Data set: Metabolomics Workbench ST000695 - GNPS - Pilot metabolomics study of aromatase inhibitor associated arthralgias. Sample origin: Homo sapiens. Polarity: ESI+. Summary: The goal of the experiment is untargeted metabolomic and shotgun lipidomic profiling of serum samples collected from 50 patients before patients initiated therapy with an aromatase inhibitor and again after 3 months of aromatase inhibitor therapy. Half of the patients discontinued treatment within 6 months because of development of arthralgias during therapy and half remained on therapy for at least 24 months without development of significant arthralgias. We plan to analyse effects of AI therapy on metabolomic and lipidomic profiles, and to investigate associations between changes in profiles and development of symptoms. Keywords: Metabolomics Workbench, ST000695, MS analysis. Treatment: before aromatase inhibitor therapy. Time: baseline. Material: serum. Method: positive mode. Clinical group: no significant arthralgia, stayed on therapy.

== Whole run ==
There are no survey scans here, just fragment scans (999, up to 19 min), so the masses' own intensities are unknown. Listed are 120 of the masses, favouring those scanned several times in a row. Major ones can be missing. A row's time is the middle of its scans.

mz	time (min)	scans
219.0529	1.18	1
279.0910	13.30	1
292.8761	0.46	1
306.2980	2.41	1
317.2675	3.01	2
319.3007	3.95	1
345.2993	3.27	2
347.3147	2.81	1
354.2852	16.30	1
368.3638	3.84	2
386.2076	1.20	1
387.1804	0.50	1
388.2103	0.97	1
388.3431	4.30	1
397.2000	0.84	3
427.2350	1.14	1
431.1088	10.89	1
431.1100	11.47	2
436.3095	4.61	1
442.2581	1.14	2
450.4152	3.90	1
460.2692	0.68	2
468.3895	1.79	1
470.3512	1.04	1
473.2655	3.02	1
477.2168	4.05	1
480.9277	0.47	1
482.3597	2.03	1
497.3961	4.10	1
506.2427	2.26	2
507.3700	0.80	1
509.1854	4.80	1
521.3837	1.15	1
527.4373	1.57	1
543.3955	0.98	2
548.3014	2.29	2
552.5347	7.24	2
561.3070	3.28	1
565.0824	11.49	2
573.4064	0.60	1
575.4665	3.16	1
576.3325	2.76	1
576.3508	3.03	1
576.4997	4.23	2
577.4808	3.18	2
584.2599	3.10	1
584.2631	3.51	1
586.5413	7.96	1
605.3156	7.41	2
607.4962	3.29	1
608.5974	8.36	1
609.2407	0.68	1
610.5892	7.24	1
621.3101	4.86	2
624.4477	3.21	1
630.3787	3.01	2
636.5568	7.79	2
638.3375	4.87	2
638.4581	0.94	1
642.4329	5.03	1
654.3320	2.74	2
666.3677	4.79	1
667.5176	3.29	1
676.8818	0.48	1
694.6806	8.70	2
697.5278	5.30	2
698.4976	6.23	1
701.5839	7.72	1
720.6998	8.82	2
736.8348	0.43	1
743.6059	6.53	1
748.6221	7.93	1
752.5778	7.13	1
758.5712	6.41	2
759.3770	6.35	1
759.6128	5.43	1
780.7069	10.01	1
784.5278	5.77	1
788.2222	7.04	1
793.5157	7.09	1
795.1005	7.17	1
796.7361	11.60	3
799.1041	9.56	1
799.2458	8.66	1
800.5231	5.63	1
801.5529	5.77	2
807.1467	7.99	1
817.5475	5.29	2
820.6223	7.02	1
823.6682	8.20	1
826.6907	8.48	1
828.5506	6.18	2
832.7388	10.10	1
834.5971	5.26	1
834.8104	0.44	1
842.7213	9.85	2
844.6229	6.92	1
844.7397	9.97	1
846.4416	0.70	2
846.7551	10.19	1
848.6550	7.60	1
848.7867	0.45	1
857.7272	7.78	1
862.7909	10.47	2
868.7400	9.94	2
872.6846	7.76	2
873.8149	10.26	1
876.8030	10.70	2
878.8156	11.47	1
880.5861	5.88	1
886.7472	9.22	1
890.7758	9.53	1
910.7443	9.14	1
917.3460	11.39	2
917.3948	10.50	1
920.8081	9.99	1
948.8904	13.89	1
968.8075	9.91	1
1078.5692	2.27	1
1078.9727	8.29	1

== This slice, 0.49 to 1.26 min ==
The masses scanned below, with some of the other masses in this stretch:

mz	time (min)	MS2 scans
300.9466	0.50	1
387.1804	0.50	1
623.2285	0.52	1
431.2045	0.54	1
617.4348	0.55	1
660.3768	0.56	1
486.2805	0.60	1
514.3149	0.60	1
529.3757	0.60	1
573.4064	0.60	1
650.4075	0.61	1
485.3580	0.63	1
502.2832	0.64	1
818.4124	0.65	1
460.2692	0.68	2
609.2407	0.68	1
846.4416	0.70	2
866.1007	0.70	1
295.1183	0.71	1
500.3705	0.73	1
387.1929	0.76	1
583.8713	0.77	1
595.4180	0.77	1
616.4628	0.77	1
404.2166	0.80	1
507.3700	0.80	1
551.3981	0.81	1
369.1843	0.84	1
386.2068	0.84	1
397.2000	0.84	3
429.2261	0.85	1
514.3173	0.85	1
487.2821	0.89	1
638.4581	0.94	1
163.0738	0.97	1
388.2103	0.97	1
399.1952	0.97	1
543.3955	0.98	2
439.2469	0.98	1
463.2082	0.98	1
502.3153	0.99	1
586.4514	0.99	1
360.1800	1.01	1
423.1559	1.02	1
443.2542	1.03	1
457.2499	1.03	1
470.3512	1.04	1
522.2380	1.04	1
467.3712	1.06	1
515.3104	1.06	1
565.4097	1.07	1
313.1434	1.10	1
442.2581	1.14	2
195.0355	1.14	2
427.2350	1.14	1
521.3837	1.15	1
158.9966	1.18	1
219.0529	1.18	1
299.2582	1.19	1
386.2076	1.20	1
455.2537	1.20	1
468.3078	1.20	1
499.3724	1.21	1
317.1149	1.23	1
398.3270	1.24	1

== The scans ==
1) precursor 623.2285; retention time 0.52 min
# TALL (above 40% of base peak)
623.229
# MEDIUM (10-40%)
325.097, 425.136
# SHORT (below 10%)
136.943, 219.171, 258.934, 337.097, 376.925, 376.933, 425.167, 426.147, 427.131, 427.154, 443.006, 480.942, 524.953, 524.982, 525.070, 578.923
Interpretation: Tentative formulas, best first: C23H40N2NaO16+ 0.11.

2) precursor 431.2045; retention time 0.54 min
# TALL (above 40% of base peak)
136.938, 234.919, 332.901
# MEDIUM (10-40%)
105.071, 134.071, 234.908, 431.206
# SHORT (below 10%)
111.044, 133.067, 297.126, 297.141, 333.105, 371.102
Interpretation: Fragments with one fitting formula: 134.071 C7H8N3+, 105.071 C8H9+.

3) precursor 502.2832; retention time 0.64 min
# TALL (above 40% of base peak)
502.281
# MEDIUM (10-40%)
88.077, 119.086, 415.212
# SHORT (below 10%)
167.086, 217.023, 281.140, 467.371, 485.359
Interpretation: Tentative formulas, best first: C28H40NO7+ 0.13. Fragments with one fitting formula: 119.086 C9H11+, 88.077 C4H10NO+.

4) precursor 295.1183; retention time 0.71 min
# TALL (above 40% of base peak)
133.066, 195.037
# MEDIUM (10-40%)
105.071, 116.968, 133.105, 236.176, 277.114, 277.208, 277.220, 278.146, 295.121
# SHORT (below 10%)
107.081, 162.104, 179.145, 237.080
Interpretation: Neutral losses: C6H10O5 to 133.066. Fragments with one fitting formula: 107.081 C3H11N2O2+, 105.071 C8H9+.

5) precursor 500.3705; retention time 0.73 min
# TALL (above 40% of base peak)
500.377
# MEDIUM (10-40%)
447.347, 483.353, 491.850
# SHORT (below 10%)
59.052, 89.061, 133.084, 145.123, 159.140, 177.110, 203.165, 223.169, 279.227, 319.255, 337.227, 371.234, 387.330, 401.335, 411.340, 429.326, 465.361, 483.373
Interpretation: Fragments with one fitting formula: 89.061 C4H9O2+.

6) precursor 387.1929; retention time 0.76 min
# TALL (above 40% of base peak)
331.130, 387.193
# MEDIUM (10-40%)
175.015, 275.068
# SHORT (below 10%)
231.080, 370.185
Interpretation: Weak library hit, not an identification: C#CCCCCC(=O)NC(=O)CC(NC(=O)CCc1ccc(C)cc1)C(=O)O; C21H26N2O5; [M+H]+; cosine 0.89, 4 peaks. Tentative formulas, best first: C19H32O6P+ 0.37. Neutral losses: C4H8 to 331.130.

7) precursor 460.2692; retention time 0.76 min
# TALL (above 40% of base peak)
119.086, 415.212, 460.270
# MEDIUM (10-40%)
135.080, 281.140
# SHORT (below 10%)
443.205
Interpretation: Tentative composition C26H38NO6+.
Fragment ions: m/z 460.270 C26H38NO6+ (precursor); m/z 415.212 C24H31O6+ (loss of C2H7N); m/z 281.140 C15H21O5+; m/z 135.080 C9H11O+; m/z 119.086 C9H11+

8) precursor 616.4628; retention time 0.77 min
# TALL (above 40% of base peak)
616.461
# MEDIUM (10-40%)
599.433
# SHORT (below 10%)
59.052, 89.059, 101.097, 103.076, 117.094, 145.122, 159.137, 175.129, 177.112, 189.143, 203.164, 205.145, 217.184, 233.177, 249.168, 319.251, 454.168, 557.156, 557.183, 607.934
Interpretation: Tentative composition C30H66NO11+. This scan alone may not settle the call.

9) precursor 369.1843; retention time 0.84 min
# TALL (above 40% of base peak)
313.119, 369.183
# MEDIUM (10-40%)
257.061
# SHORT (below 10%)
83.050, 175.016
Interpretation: Tentative composition C21H25N2O4+.
Fragment ions: m/z 369.183 C21H25N2O4+ (precursor); m/z 313.119 C17H17N2O4+ (loss of C4H8); m/z 83.050 C5H7O+

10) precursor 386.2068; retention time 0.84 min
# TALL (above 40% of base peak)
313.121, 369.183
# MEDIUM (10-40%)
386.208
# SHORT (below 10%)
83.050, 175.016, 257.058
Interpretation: Tentative composition C19H33NO5P+.
Fragment ions: m/z 386.208 C19H33NO5P+ (precursor); m/z 369.183 C19H30O5P+ (loss of NH3); m/z 313.121 C15H22O5P+ (loss of C4H11N); m/z 257.058 C11H14O5P+; m/z 175.016 C6H8O4P+; m/z 83.050 C5H7O+

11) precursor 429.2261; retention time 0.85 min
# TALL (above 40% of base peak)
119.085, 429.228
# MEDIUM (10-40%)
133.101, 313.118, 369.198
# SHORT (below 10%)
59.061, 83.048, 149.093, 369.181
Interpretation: Composition C25H33O6+; not identified further. This scan alone may not settle the call.
Fragment ions: m/z 429.228 C25H33O6+ (precursor); m/z 133.101 C10H13+; m/z 119.085 C9H11+

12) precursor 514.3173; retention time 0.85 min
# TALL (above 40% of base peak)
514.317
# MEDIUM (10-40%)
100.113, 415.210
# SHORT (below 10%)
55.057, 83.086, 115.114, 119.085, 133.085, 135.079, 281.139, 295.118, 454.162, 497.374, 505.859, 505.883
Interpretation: Tentative formulas, best first: C30H44NO6+ 0.44. Fragments with one fitting formula: 119.085 C9H11+, 100.113 C6H14N+, 83.086 C6H11+.

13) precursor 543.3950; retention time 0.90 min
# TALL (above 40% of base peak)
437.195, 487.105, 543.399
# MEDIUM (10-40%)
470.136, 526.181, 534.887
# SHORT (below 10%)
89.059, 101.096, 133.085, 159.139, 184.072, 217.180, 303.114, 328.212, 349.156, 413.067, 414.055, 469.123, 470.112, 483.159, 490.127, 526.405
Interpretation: Fragments with one fitting formula: 159.139 C9H19O2+, 89.059 C4H9O2+.

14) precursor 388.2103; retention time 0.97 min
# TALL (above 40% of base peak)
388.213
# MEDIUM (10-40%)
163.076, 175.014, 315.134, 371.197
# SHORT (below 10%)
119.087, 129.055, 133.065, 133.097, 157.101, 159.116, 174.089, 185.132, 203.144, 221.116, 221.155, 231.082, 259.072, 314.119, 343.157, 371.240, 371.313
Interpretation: Neutral losses: C8H13NO5 to 185.132. Fragments with one fitting formula: 157.101 C12H13+, 119.087 C9H11+.

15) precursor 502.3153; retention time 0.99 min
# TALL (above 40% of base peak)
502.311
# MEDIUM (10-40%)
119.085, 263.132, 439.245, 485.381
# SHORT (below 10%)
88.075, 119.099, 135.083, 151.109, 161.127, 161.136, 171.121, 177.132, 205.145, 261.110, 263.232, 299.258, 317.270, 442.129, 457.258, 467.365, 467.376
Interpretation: Neutral losses: C2H7N to 457.258. Fragments with one fitting formula: 119.085 C9H11+, 88.075 C4H10NO+.

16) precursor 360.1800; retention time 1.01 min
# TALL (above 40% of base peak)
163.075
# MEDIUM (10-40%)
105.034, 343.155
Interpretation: Tentatively Di(propylene glycol) dibenzoate, CC(COCC(C)OC(=O)c1ccccc1)OC(=O)c1ccccc1 or a related isomer (C20H22O5, [M+NH4]+).
Fragment ions: m/z 343.155 C20H23O5+ (loss of NH3); m/z 163.075 C10H11O2+; m/z 105.034 C7H5O+
Chance of each structure for C20H22O5 [M+NH4]+: 0.40 Di(propylene glycol) dibenzoate, CC(COCC(C)OC(=O)c1ccccc1)OC(=O)c1ccccc1; 0.08 3-(3-benzoyloxypropoxy)propyl benzoate, O=C(OCCCOCCCOC(=O)c1ccccc1)c1ccccc1; 0.04 2-(2-benzoyloxypropoxy)propyl benzoate, CC(COC(=O)c1ccccc1)OCC(C)OC(=O)c1ccccc1; 0.03 2-(1-benzoyloxypropan-2-yloxy)propyl benzoate, CC(COC(=O)c1ccccc1)OC(C)COC(=O)c1ccccc1; 0.45 not listed

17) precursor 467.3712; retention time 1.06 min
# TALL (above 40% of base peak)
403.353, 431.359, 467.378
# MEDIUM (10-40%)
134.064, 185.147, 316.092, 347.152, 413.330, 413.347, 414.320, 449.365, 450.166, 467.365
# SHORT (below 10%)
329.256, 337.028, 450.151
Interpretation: Tentative composition C28H51O5+. This scan alone may not settle the call.

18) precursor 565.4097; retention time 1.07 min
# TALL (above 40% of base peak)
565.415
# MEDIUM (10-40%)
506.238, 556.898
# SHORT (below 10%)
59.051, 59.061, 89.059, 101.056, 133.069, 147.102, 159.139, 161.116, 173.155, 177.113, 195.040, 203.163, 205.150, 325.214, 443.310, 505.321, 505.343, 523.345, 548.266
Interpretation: Fragments with one fitting formula: 173.155 C10H21O2+, 159.139 C9H19O2+, 89.059 C4H9O2+, 59.061 C2H7N2+.

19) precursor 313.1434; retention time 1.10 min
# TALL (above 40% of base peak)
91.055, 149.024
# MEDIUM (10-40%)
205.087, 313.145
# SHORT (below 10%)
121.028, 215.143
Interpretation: Tentatively Benzyl butyl phthalate, CCCCOC(=O)c1ccccc1C(=O)OCc1ccccc1 or a related isomer (C19H20O4, [M+H]+). Class: Benzene and substituted derivatives.
Fragment ions: m/z 313.145 C19H21O4+ (precursor); m/z 215.143 C15H19O+ (loss of C4H2O3); m/z 205.087 C12H13O3+; m/z 149.024 C8H5O3+; m/z 121.028 C7H5O2+; m/z 91.055 C7H7+

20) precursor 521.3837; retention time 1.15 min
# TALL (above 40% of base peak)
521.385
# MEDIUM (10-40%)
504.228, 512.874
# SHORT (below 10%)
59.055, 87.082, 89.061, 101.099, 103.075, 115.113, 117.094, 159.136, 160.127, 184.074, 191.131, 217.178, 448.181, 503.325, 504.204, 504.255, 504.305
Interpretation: Fragments with one fitting formula: 115.113 C7H15O+, 89.061 C4H9O2+.

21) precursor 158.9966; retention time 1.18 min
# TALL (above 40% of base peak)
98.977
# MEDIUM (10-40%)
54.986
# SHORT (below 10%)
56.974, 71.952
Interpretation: Likely inorganic or metal-containing ion.

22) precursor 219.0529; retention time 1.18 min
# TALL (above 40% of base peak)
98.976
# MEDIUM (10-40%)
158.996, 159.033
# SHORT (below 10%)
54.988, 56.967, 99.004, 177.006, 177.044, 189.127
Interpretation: Likely metal adduct ion.

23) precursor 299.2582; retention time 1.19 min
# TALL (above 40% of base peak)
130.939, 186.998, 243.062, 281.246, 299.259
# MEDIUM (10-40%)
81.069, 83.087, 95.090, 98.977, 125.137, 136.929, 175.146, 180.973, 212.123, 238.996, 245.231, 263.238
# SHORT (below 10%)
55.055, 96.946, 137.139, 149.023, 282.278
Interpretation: Composition C18H35O3+; not identified further. This scan alone may not settle the call. Much of the strong signal is not assigned to this ion.

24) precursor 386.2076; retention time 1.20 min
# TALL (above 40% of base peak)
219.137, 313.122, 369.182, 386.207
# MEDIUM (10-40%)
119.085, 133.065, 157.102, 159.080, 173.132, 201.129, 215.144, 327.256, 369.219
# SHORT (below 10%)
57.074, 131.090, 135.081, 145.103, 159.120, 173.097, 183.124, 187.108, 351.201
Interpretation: Neutral losses: NH3 to 369.182. Fragments with one fitting formula: 157.102 C12H13+.

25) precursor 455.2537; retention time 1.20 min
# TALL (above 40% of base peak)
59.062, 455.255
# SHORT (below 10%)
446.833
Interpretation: Composition C26H35N2O5+; not identified further. Another ion of the same compound would help confirm this.

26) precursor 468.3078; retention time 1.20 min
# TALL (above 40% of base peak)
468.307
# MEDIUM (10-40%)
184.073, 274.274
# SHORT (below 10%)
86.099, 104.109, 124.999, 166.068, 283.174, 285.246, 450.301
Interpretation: C22H46NO7P, [M+H]+: LPC 14:0 or an isomer (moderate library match). Belongs to lysophosphatidylcholine.
Fragment ions: m/z 468.307 C22H47NO7P+ (precursor); m/z 450.301 C22H45NO6P+ (loss of H2O); m/z 184.073 C5H15NO4P+; m/z 124.999 C2H6O4P+

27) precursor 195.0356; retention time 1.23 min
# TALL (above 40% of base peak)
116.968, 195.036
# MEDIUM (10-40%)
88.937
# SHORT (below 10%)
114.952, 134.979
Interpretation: Likely inorganic or metal-containing ion.

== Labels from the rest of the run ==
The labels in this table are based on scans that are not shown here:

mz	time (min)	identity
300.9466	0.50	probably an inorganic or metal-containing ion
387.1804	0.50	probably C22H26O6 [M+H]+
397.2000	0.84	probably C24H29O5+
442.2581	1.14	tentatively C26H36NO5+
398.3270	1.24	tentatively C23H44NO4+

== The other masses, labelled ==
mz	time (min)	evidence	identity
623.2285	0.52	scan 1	unknown
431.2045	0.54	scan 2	unknown
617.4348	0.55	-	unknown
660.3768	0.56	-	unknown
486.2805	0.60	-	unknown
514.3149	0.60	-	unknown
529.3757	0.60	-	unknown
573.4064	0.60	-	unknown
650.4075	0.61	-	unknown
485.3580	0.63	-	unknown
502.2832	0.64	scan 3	unknown
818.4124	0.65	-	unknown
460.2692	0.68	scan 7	tentatively C26H38NO6+
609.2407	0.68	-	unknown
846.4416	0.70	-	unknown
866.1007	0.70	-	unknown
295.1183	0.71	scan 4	unknown
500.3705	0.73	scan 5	unknown
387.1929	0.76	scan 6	unknown
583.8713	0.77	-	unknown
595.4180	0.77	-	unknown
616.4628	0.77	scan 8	tentatively C30H66NO11+
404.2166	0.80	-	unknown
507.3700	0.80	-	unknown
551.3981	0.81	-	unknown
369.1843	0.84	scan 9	tentatively C21H25N2O4+
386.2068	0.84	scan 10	tentatively C19H33NO5P+
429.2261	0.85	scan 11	probably C25H33O6+
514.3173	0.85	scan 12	unknown
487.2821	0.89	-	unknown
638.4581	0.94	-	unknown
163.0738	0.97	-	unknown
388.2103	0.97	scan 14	unknown
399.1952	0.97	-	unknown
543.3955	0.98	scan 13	unknown
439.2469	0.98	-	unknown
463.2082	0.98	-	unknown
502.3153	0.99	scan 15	unknown
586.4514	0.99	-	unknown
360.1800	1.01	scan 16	tentatively Di(propylene glycol) dibenzoate or an isomer, C20H22O5 [M+NH4]+, usually a lab contaminant
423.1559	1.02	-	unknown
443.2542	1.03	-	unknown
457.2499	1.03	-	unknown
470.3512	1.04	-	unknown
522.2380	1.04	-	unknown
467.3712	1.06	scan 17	tentatively C28H51O5+
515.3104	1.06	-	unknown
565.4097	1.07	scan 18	unknown
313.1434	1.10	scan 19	tentatively Benzyl butyl phthalate or an isomer, C19H20O4 [M+H]+, usually a lab contaminant
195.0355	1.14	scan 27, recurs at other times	probably an inorganic or metal-containing ion (perhaps background, or a peak's tail)
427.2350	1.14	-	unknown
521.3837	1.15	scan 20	unknown
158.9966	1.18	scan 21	probably an inorganic or metal-containing ion
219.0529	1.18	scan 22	probably a metal adduct ion
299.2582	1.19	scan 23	probably C18H35O3+ (the spectrum may be mixed)
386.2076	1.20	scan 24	unknown
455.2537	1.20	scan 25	probably C26H35N2O5+
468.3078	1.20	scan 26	tentatively LPC 14:0 or an isomer, C22H46NO7P [M+H]+
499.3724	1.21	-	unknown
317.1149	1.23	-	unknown